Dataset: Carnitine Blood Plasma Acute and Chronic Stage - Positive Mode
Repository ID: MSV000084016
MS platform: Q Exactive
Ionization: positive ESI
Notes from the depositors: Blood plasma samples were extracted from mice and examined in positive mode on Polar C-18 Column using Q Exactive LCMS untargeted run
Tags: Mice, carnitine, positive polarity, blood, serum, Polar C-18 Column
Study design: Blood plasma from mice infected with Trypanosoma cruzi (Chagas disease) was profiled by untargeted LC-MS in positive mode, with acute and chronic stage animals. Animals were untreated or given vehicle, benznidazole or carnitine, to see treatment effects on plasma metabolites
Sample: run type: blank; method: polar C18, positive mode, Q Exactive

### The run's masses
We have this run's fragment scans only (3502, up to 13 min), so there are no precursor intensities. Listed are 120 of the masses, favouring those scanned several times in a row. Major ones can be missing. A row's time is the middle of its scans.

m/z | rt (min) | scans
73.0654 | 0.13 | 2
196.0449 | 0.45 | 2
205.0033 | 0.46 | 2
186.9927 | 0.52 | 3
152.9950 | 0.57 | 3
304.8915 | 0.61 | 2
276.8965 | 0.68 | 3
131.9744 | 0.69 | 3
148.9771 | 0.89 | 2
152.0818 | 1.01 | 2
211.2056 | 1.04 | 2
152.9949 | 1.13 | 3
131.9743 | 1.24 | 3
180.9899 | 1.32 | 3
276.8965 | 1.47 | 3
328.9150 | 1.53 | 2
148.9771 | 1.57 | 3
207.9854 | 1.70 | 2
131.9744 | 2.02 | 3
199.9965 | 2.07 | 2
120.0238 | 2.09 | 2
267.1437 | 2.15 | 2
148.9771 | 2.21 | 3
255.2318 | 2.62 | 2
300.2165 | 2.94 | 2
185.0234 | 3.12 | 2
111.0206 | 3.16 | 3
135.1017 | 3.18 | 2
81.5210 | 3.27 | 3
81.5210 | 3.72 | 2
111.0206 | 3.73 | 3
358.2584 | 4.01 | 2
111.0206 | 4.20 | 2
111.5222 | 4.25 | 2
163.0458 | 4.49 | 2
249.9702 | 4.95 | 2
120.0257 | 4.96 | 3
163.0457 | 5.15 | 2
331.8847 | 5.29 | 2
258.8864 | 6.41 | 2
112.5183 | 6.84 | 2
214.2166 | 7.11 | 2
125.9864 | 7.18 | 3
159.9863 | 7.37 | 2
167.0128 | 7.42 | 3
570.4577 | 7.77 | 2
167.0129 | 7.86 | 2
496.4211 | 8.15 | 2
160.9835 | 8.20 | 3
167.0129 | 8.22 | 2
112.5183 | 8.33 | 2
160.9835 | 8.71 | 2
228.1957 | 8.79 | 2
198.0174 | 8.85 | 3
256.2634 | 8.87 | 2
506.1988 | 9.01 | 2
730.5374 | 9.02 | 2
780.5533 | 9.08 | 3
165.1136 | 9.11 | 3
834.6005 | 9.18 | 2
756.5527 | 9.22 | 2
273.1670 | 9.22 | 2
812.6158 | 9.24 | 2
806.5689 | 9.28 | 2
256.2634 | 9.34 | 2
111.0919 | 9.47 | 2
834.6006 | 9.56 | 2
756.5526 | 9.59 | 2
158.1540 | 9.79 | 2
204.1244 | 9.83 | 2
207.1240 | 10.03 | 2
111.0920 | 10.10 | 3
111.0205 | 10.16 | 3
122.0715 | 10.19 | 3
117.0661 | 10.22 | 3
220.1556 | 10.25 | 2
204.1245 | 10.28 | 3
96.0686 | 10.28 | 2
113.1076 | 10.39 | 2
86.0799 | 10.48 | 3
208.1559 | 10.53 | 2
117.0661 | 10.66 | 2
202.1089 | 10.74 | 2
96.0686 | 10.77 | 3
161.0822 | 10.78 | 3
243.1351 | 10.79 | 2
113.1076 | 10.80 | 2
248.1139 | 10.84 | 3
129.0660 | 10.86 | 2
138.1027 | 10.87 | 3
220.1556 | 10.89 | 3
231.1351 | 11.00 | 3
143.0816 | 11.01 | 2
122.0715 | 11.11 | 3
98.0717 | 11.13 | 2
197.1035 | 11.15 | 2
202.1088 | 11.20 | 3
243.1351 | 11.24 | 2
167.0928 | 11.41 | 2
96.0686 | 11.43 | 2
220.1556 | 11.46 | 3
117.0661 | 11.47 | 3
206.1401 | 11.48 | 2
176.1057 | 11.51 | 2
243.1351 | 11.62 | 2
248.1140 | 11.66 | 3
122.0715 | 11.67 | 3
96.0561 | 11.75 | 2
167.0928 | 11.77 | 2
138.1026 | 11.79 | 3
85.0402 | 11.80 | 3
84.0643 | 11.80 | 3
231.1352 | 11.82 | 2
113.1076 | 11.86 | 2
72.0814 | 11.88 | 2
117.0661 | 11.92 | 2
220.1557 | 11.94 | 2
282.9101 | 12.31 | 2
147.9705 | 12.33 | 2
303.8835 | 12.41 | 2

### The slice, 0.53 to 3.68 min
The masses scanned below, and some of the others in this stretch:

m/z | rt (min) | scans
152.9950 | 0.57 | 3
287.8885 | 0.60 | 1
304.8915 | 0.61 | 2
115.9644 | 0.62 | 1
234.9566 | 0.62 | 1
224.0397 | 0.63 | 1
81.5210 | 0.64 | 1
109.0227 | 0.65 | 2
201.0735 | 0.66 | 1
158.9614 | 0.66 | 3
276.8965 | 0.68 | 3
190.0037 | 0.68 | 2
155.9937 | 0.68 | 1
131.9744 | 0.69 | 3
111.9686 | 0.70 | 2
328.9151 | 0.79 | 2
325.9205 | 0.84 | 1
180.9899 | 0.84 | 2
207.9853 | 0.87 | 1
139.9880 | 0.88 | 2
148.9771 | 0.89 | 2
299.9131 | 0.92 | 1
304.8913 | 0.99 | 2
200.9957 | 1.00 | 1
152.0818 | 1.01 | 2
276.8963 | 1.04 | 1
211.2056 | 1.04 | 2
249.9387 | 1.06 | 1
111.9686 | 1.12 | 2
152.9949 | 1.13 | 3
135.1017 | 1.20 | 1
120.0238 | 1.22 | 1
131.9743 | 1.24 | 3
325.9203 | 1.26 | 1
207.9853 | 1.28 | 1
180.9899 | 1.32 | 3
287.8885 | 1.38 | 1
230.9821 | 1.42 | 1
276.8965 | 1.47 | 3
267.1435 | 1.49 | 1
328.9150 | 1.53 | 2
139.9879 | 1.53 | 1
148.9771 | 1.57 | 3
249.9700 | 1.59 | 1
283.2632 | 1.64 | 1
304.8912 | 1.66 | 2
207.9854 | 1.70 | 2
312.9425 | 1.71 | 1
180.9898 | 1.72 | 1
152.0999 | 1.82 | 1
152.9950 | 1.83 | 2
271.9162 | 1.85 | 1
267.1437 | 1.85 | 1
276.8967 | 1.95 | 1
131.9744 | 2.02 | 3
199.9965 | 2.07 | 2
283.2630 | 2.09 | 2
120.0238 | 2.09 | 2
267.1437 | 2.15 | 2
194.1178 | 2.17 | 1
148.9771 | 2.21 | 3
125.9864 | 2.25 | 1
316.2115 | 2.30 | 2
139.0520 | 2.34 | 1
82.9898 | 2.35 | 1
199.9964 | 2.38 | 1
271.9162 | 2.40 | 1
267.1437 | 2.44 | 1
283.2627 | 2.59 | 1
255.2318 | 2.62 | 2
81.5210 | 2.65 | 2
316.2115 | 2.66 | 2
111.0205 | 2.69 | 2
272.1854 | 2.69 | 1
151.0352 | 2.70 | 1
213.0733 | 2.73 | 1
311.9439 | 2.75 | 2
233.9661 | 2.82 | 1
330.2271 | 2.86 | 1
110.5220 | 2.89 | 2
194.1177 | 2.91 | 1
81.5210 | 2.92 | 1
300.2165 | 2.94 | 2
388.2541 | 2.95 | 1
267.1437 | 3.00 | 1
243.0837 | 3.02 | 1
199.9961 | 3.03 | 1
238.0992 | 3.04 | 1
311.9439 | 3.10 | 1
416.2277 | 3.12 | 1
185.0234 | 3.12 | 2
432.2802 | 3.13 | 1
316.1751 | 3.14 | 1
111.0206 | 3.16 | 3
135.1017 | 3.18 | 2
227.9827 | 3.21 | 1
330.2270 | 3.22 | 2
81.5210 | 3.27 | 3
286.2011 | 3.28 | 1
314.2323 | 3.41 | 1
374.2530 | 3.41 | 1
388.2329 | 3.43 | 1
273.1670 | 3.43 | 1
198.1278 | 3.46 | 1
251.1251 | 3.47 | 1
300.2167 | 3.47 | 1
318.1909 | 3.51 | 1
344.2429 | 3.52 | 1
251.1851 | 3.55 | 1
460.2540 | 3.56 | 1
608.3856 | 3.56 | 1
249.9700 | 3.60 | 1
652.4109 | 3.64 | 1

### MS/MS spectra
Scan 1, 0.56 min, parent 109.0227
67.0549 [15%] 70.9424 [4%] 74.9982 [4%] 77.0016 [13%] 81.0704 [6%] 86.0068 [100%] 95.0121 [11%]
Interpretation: No confident match or formula.

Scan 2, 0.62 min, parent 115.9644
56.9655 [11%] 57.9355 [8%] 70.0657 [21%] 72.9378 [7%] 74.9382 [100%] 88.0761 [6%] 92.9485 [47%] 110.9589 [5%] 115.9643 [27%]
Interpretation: Probably not a sample metabolite as such: nickel adduct ion, NiC2H4NO+. (p = 0.82)

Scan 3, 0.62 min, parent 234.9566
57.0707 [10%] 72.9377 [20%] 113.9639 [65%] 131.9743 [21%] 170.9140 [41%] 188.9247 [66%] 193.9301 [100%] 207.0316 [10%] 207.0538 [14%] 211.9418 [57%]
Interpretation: Reads as inorganic or metal-containing ion. (p = 0.80)

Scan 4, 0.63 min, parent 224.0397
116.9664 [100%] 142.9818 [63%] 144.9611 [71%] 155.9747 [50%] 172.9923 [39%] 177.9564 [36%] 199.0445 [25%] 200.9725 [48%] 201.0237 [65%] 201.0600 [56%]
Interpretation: Reads as inorganic or metal-containing ion. This scan alone may not settle the call. (p = 0.78)

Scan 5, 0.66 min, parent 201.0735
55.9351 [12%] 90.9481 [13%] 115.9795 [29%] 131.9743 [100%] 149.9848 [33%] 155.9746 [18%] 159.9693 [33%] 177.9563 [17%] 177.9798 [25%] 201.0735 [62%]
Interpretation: Reads as inorganic or metal-containing ion. (p = 0.80)

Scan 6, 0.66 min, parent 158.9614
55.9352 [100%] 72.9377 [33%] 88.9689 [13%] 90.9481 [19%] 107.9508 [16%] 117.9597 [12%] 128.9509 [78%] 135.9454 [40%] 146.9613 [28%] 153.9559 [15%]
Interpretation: Reads as salt cluster ion. (p = 0.80)

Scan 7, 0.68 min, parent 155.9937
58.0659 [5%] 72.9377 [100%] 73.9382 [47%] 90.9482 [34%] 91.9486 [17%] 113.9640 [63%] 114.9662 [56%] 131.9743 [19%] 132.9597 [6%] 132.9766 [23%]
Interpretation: Reads as inorganic or metal-containing ion. (p = 0.80)

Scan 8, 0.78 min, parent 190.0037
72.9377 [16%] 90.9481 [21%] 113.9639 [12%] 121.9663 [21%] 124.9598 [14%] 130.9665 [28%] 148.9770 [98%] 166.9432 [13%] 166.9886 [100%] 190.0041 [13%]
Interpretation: Reads as inorganic or metal-containing ion. (p = 0.80)

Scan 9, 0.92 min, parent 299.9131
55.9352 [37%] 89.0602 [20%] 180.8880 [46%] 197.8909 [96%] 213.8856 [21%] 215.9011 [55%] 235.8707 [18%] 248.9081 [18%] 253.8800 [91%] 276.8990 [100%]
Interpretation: Reads as inorganic or metal-containing ion. (p = 0.80)

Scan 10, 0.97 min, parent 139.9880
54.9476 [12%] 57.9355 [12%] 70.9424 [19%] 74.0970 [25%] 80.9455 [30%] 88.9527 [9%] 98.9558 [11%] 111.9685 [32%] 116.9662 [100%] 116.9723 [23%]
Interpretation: Reads as inorganic or metal-containing ion. (p = 0.80)

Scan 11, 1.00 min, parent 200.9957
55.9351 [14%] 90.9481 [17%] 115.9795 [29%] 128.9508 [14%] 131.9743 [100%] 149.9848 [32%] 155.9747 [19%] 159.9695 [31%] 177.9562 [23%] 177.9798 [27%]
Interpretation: Reads as inorganic or metal-containing ion. (p = 0.80)

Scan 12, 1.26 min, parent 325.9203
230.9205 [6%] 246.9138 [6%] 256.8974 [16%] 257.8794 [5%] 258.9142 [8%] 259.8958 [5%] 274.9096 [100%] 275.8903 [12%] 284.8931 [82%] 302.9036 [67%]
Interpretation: Reads as inorganic or metal-containing ion. (p = 0.80)

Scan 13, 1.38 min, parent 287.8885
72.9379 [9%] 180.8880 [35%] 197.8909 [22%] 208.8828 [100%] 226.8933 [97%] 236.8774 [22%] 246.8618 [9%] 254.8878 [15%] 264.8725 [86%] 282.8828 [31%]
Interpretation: Reads as inorganic or metal-containing ion. (p = 0.80)

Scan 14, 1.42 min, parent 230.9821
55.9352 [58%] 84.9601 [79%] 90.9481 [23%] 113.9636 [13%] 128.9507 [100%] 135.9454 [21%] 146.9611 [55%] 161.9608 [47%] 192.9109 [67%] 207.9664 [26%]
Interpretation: Reads as inorganic or metal-containing ion. (p = 0.80)

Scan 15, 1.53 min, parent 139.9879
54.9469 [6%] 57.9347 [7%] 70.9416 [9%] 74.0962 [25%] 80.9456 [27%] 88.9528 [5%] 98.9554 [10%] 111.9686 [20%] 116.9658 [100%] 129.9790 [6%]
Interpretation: Reads as inorganic or metal-containing ion. (p = 0.80)

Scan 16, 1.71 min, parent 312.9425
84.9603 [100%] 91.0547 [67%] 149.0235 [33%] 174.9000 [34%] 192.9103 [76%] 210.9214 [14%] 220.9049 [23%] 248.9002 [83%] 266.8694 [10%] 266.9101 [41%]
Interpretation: Reads as inorganic or metal-containing ion. (p = 0.80)

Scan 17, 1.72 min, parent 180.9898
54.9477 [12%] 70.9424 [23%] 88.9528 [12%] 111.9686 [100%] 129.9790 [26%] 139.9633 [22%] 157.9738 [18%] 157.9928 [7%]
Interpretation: Reads as inorganic or metal-containing ion. (p = 0.80)

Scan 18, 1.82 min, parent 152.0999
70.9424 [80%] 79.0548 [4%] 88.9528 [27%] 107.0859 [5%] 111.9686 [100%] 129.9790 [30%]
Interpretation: Composition C6H15O4+; not identified further. What was isolated is the M+1 isotope of that ion.

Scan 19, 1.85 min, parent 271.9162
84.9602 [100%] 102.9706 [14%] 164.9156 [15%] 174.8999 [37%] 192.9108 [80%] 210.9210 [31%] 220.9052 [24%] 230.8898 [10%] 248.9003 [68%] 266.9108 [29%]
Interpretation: Reads as inorganic or metal-containing ion. (p = 0.80)

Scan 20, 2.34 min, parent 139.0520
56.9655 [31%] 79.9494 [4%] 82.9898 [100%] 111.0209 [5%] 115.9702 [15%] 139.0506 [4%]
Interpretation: Tentatively diethyl phosphonate, CCO[PH](=O)OCC (C4H11O3P, [M+H]+). (p = 0.50).
Candidates for C4H11O3P [M+H]+, with the chance of each:
  diethyl phosphonate, CCO[PH](=O)OCC (50%)
  none of these (50%)
Peaks:
  139.0506 = precursor
  111.0209 = C2H8O3P+
  82.9898 = H4O3P+

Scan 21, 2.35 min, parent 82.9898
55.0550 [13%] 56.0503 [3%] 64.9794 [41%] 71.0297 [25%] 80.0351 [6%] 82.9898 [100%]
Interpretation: Neutral losses: H2O to 64.9794.

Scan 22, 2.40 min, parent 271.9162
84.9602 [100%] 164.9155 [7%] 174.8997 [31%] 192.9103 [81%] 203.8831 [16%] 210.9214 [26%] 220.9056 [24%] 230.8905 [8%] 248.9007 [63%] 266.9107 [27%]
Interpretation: Reads as inorganic or metal-containing ion. (p = 0.80)

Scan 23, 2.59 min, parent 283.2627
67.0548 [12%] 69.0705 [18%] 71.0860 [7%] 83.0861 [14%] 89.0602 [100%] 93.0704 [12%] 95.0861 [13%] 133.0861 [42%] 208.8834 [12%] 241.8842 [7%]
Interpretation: Composition C18H35O2+; not identified further. (p = 1.00).
Peaks:
  95.0861 = C7H11+
  93.0704 = C7H9+
  83.0861 = C6H11+
  71.0860 = C5H11+
  69.0705 = C5H9+
  67.0548 = C5H7+

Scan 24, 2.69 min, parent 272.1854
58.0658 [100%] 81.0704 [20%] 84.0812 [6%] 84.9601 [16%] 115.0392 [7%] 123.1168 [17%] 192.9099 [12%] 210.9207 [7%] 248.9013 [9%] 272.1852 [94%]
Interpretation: C14H26NO4+; most likely C14H25NO4 as [M+H]+. No structure assigned. (p = 0.99).
Peaks:
  272.1852 = precursor
  123.1168 = C9H15+
  115.0392 = C5H7O3+
  84.0812 = C5H10N+
  81.0704 = C6H9+
  58.0658 = C3H8N+

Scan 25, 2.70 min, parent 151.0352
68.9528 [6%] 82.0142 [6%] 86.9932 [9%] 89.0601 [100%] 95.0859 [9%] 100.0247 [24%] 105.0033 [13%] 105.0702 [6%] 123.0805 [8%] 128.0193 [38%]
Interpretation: Probably not a sample metabolite as such: magnesium adduct ion, MgC5H7N2O2+. (p = 0.60)

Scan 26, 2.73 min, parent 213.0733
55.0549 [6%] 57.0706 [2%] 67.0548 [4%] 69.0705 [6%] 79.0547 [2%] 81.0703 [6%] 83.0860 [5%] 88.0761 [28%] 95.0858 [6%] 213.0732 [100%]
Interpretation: Small ions: 83.0860 C6H11+, 81.0703 C6H9+, 69.0705 C5H9+, 67.0548 C5H7+, 57.0706 C4H9+, 55.0549 C4H7+.

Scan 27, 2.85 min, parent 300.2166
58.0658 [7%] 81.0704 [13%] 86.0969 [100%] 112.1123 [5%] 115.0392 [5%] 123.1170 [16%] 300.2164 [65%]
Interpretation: C16H30NO4+; most likely C16H29NO4 as [M+H]+. No structure assigned. (p = 0.80).
Candidates for C16H29NO4 [M+H]+, with the chance of each:
  CCN1C(C)(C)CC(OC(=O)CCC(=O)OC)CC1(C)C (31%)
  CCN1C(C)(C)CC(OC(=O)CCCC(=O)O)CC1(C)C (in silico) (10%)
  none of these (59%)
Peaks:
  300.2164 = precursor
  123.1170 = C9H15+
  115.0392 = C5H7O3+
  112.1123 = C7H14N+
  86.0969 = C5H12N+
  81.0704 = C6H9+
  58.0658 = C3H8N+

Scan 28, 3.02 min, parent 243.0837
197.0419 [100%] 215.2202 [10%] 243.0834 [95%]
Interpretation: Neutral losses: C2H6O to 197.0419. Formula candidates: C15H15OS+, score 0.52.

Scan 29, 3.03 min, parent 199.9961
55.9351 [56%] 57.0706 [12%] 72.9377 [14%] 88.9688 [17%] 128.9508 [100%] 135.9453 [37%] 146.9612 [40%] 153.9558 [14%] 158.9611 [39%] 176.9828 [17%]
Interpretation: Reads as inorganic or metal-containing ion. (p = 0.80)

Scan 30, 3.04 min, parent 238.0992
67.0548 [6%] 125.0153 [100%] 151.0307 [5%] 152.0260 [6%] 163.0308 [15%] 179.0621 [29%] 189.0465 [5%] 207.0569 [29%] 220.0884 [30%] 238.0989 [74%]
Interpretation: Neutral formula C13H16ClNO ([M+H]+); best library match Ketamine, SMILES CNC1(c2ccccc2Cl)CCCCC1=O.
Peaks:
  238.0989 = precursor
  220.0884 = C13H15ClN+
  207.0569 = C12H12ClO+
  189.0465 = C12H10Cl+
  179.0621 = C11H12Cl+
  163.0308 = C10H8Cl+
  152.0260 = C8H7ClN+
  151.0307 = C9H8Cl+
  125.0153 = C7H6Cl+ chlorobenzyl
  67.0548 = C5H7+

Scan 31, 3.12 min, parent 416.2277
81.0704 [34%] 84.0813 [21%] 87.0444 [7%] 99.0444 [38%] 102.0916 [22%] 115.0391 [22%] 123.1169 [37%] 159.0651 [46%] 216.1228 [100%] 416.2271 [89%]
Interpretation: C20H34NO8+; most likely C20H33NO8 as [M+H]+. No structure assigned. (p = 0.96).
Candidates for C20H33NO8 [M+H]+, with the chance of each:
  COC(=O)CCC(=O)OCCN1C(C)(C)CC(OC(=O)CCC(=O)O)CC1(C)C (in silico) (18%)
  none of these (82%)
Peaks:
  416.2271 = precursor
  216.1228 = C10H18NO4+
  159.0651 = C7H11O4+
  123.1169 = C9H15+
  115.0391 = C5H7O3+
  102.0916 = C5H12NO+
  99.0444 = C5H7O2+
  87.0444 = C4H7O2+
  84.0813 = C5H10N+
  81.0704 = C6H9+

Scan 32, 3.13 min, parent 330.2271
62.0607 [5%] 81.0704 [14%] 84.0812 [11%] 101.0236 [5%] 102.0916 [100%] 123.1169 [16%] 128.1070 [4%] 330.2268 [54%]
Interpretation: C17H32NO5+; most likely C17H31NO5 as [M+H]+. No structure assigned. (p = 0.89).
Candidates for C17H31NO5 [M+H]+, with the chance of each:
  CCOC(=O)CCC(=O)OC1CC(C)(C)N(CCO)C(C)(C)C1 (in silico) (20%)
  CCOC(=O)CCC(=O)OC(C)N1C(C)(C)CC(O)CC1(C)C (3%)
  none of these (77%)
Peaks:
  330.2268 = precursor
  128.1070 = C7H14NO+
  123.1169 = C9H15+
  102.0916 = C5H12NO+
  101.0236 = C4H5O3+
  84.0812 = C5H10N+
  81.0704 = C6H9+
  62.0607 = C2H8NO+

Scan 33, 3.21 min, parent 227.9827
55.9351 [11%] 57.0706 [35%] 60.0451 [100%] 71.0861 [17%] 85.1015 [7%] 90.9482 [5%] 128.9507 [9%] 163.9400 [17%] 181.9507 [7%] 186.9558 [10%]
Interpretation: Small ions: 60.0451 C2H6NO+.

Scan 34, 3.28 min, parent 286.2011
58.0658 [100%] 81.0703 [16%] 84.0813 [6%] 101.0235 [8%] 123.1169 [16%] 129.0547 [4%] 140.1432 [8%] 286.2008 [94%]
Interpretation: Composition C15H28NO4+; not identified further. (p = 1.00).
Peaks:
  286.2008 = precursor
  140.1432 = C9H18N+
  129.0547 = C6H9O3+
  123.1169 = C9H15+
  101.0235 = C4H5O3+
  84.0813 = C5H10N+
  81.0703 = C6H9+
  58.0658 = C3H8N+

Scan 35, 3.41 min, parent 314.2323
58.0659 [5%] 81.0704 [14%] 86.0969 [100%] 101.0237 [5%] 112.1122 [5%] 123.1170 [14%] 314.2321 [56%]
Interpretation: Composition C17H32NO4+; not identified further. (p = 0.96).
Peaks:
  314.2321 = precursor
  123.1170 = C9H15+
  112.1122 = C7H14N+
  101.0237 = C4H5O3+
  86.0969 = C5H12N+
  81.0704 = C6H9+
  58.0659 = C3H8N+

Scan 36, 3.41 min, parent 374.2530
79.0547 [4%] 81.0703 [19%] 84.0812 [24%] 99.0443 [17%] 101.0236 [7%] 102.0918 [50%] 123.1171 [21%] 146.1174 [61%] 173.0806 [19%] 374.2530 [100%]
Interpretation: C19H36NO6+; most likely C19H35NO6 as [M+H]+. No structure assigned. (p = 0.82).
Candidates for C19H35NO6 [M+H]+, with the chance of each:
  CCOC(=O)CCC(=O)OCCOCCN1C(C)(C)CC(O)CC1(C)C (in silico) (9%)
  CCOC(=O)CCC(=O)OC(C)C1C(O)CC(C)(C)N(CCO)C1(C)C (4%)
  none of these (87%)
Peaks:
  374.2530 = precursor
  173.0806 = C8H13O4+
  146.1174 = C7H16NO2+
  123.1171 = C9H15+
  102.0918 = C5H12NO+
  101.0236 = C4H5O3+
  99.0443 = C5H7O2+
  84.0812 = C5H10N+
  81.0703 = C6H9+
  79.0547 = C6H7+

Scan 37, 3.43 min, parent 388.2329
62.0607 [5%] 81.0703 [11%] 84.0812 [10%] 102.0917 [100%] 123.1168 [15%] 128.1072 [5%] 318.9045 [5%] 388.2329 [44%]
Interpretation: Formula candidates: C19H34NO7+, score 0.86. If C19H34NO7+: fragments: 123.1168 C9H15+, 81.0703 C6H9+.

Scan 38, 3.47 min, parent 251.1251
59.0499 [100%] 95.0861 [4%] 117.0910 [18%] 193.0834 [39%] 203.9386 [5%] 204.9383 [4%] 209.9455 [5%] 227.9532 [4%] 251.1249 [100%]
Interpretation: Best ion formula, uncertain: C12H20NaO4+. (p = 0.52).
Peaks:
  251.1249 = precursor
  193.0834 = C9H14NaO3+
  117.0910 = C6H13O2+
  95.0861 = C7H11+
  59.0499 = C3H7O+

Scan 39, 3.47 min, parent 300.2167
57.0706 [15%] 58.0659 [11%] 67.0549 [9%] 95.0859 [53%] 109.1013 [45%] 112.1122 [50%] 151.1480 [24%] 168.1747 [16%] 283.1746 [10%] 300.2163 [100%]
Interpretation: Composition C16H30NO4+; not identified further. (p = 0.99).
Peaks:
  300.2163 = precursor
  168.1747 = C11H22N+
  151.1480 = C11H19+
  112.1122 = C7H14N+
  109.1013 = C8H13+
  95.0859 = C7H11+
  67.0549 = C5H7+
  58.0659 = C3H8N+
  57.0706 = C4H9+

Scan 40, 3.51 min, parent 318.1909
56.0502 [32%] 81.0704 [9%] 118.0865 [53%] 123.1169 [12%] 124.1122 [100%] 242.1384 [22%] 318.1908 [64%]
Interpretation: Best ion formula, uncertain: C15H28NO6+. (p = 0.51).
Peaks:
  318.1908 = precursor
  242.1384 = C12H20NO4+
  124.1122 = C8H14N+
  123.1169 = C9H15+
  118.0865 = C5H12NO2+
  81.0704 = C6H9+
  56.0502 = C3H6N+

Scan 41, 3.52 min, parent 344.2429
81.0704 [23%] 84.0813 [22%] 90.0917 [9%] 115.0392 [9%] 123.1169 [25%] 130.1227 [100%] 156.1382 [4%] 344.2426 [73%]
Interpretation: C18H34NO5+; most likely C18H33NO5 as [M+H]+. No structure assigned. (p = 0.93).
Peaks:
  344.2426 = precursor
  156.1382 = C9H18NO+
  130.1227 = C7H16NO+
  123.1169 = C9H15+
  115.0392 = C5H7O3+
  90.0917 = C4H12NO+
  84.0813 = C5H10N+
  81.0704 = C6H9+

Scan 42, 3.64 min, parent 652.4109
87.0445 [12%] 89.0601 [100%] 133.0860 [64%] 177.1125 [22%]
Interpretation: Level 3: C28H58O15 | [M+NH4]+ | HO-PEG14-OH or isomer | OCCOCCOCCOCCOCCOCCOCCOCCOCCOCCOCCOCCOCCOCCO.
Peaks:
  177.1125 = C8H17O4+
  133.0860 = C6H13O3+
  89.0601 = C4H9O2+
  87.0445 = C4H7O2+

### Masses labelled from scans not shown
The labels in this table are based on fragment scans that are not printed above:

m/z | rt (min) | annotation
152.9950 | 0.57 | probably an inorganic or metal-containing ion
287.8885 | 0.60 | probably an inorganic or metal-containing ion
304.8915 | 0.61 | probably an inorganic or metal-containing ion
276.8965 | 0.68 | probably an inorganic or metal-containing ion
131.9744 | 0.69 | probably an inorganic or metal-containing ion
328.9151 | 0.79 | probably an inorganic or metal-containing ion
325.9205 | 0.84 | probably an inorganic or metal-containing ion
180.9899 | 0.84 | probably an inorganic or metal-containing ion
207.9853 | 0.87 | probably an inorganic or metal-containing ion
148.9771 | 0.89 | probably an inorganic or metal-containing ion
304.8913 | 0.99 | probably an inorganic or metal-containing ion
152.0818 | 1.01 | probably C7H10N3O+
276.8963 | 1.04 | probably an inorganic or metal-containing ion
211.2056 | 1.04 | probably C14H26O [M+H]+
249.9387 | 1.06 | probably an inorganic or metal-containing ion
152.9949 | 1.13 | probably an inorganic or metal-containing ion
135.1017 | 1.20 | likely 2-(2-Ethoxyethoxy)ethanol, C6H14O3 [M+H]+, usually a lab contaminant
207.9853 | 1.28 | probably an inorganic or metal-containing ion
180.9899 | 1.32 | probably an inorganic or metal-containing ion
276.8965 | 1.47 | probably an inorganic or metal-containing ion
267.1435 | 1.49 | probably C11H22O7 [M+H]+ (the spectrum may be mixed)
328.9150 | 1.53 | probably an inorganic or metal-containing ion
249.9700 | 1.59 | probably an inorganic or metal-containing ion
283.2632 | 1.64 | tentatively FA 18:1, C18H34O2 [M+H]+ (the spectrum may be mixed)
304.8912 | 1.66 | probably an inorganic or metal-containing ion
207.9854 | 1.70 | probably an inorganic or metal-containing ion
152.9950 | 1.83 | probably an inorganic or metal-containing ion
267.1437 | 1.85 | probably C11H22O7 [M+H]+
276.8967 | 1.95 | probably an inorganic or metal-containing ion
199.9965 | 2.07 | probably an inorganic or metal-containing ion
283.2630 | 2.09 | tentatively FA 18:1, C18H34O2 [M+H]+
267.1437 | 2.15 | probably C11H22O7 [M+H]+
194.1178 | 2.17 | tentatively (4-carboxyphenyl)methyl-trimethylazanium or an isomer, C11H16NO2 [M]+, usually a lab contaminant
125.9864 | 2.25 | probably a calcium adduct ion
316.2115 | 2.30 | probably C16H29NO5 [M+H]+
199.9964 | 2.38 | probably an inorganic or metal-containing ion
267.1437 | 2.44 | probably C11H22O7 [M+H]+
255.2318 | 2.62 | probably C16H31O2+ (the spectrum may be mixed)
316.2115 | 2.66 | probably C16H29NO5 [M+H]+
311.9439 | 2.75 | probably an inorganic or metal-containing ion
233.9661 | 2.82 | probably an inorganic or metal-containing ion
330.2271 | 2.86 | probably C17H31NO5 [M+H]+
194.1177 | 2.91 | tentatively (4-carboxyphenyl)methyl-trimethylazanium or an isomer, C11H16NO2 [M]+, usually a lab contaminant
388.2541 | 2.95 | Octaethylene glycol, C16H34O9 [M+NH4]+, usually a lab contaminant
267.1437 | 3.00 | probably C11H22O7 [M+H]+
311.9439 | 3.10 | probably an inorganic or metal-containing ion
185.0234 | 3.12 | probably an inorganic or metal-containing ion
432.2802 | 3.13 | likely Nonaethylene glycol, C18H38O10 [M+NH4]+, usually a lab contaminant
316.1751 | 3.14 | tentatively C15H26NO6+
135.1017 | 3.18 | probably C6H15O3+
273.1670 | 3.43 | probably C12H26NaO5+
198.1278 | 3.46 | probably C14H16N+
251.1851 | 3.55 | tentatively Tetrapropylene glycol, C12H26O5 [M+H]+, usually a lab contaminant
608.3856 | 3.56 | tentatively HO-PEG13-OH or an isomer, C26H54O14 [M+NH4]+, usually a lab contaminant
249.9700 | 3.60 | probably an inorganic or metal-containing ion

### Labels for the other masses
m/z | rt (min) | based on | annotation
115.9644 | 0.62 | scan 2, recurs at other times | probably a nickel adduct ion (perhaps background, or a peak's tail)
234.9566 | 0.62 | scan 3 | probably an inorganic or metal-containing ion
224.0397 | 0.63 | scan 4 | probably an inorganic or metal-containing ion
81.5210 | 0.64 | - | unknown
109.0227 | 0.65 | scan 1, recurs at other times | unknown (perhaps background, or a peak's tail)
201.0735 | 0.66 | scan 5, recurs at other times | probably an inorganic or metal-containing ion (perhaps background, or a peak's tail)
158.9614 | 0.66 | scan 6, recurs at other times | probably a salt cluster ion (perhaps background, or a peak's tail)
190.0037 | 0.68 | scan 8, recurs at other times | probably an inorganic or metal-containing ion (perhaps background, or a peak's tail)
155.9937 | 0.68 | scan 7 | probably an inorganic or metal-containing ion
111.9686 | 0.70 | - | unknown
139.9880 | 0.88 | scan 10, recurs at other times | probably an inorganic or metal-containing ion (perhaps background, or a peak's tail)
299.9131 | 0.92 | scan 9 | probably an inorganic or metal-containing ion
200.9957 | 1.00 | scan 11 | probably an inorganic or metal-containing ion
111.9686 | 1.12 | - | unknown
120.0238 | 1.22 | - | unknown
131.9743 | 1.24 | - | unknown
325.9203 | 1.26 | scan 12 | probably an inorganic or metal-containing ion
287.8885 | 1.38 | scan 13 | probably an inorganic or metal-containing ion
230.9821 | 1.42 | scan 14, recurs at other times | probably an inorganic or metal-containing ion (perhaps background, or a peak's tail)
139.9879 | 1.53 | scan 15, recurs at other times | probably an inorganic or metal-containing ion (perhaps background, or a peak's tail)
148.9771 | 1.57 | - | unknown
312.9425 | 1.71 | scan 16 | probably an inorganic or metal-containing ion
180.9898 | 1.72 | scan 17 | probably an inorganic or metal-containing ion
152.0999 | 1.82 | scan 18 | perhaps an isotope peak of C6H15O4+
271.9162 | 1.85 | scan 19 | probably an inorganic or metal-containing ion
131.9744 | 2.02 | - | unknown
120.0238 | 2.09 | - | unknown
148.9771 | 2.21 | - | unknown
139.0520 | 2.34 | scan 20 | tentatively diethyl phosphonate, C4H11O3P [M+H]+, usually a lab contaminant
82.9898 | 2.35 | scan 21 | unknown
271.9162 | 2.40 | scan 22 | probably an inorganic or metal-containing ion
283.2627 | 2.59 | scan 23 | C18H35O2+
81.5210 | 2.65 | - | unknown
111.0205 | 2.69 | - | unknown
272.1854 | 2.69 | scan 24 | probably C14H25NO4 [M+H]+
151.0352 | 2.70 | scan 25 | probably a magnesium adduct ion
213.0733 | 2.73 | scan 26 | unknown
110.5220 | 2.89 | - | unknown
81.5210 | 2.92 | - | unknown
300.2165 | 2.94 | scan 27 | probably C16H29NO4 [M+H]+
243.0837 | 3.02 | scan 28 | unknown
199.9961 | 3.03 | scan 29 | probably an inorganic or metal-containing ion
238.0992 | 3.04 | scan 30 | putatively Ketamine, C13H16ClNO [M+H]+
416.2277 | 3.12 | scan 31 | probably C20H33NO8 [M+H]+
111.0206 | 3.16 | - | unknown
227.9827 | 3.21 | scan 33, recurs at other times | unknown (perhaps background, or a peak's tail)
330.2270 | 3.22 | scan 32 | probably C17H31NO5 [M+H]+
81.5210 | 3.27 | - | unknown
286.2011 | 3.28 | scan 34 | C15H28NO4+
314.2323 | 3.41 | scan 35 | C17H32NO4+
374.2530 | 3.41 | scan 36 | probably C19H35NO6 [M+H]+
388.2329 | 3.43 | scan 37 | unknown
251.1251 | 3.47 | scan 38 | tentatively C12H20NaO4+
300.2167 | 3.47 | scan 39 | C16H30NO4+
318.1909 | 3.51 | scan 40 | tentatively C15H28NO6+
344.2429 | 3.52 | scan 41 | probably C18H33NO5 [M+H]+
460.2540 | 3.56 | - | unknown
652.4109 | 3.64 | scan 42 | tentatively HO-PEG14-OH or an isomer, C28H58O15 [M+NH4]+, usually a lab contaminant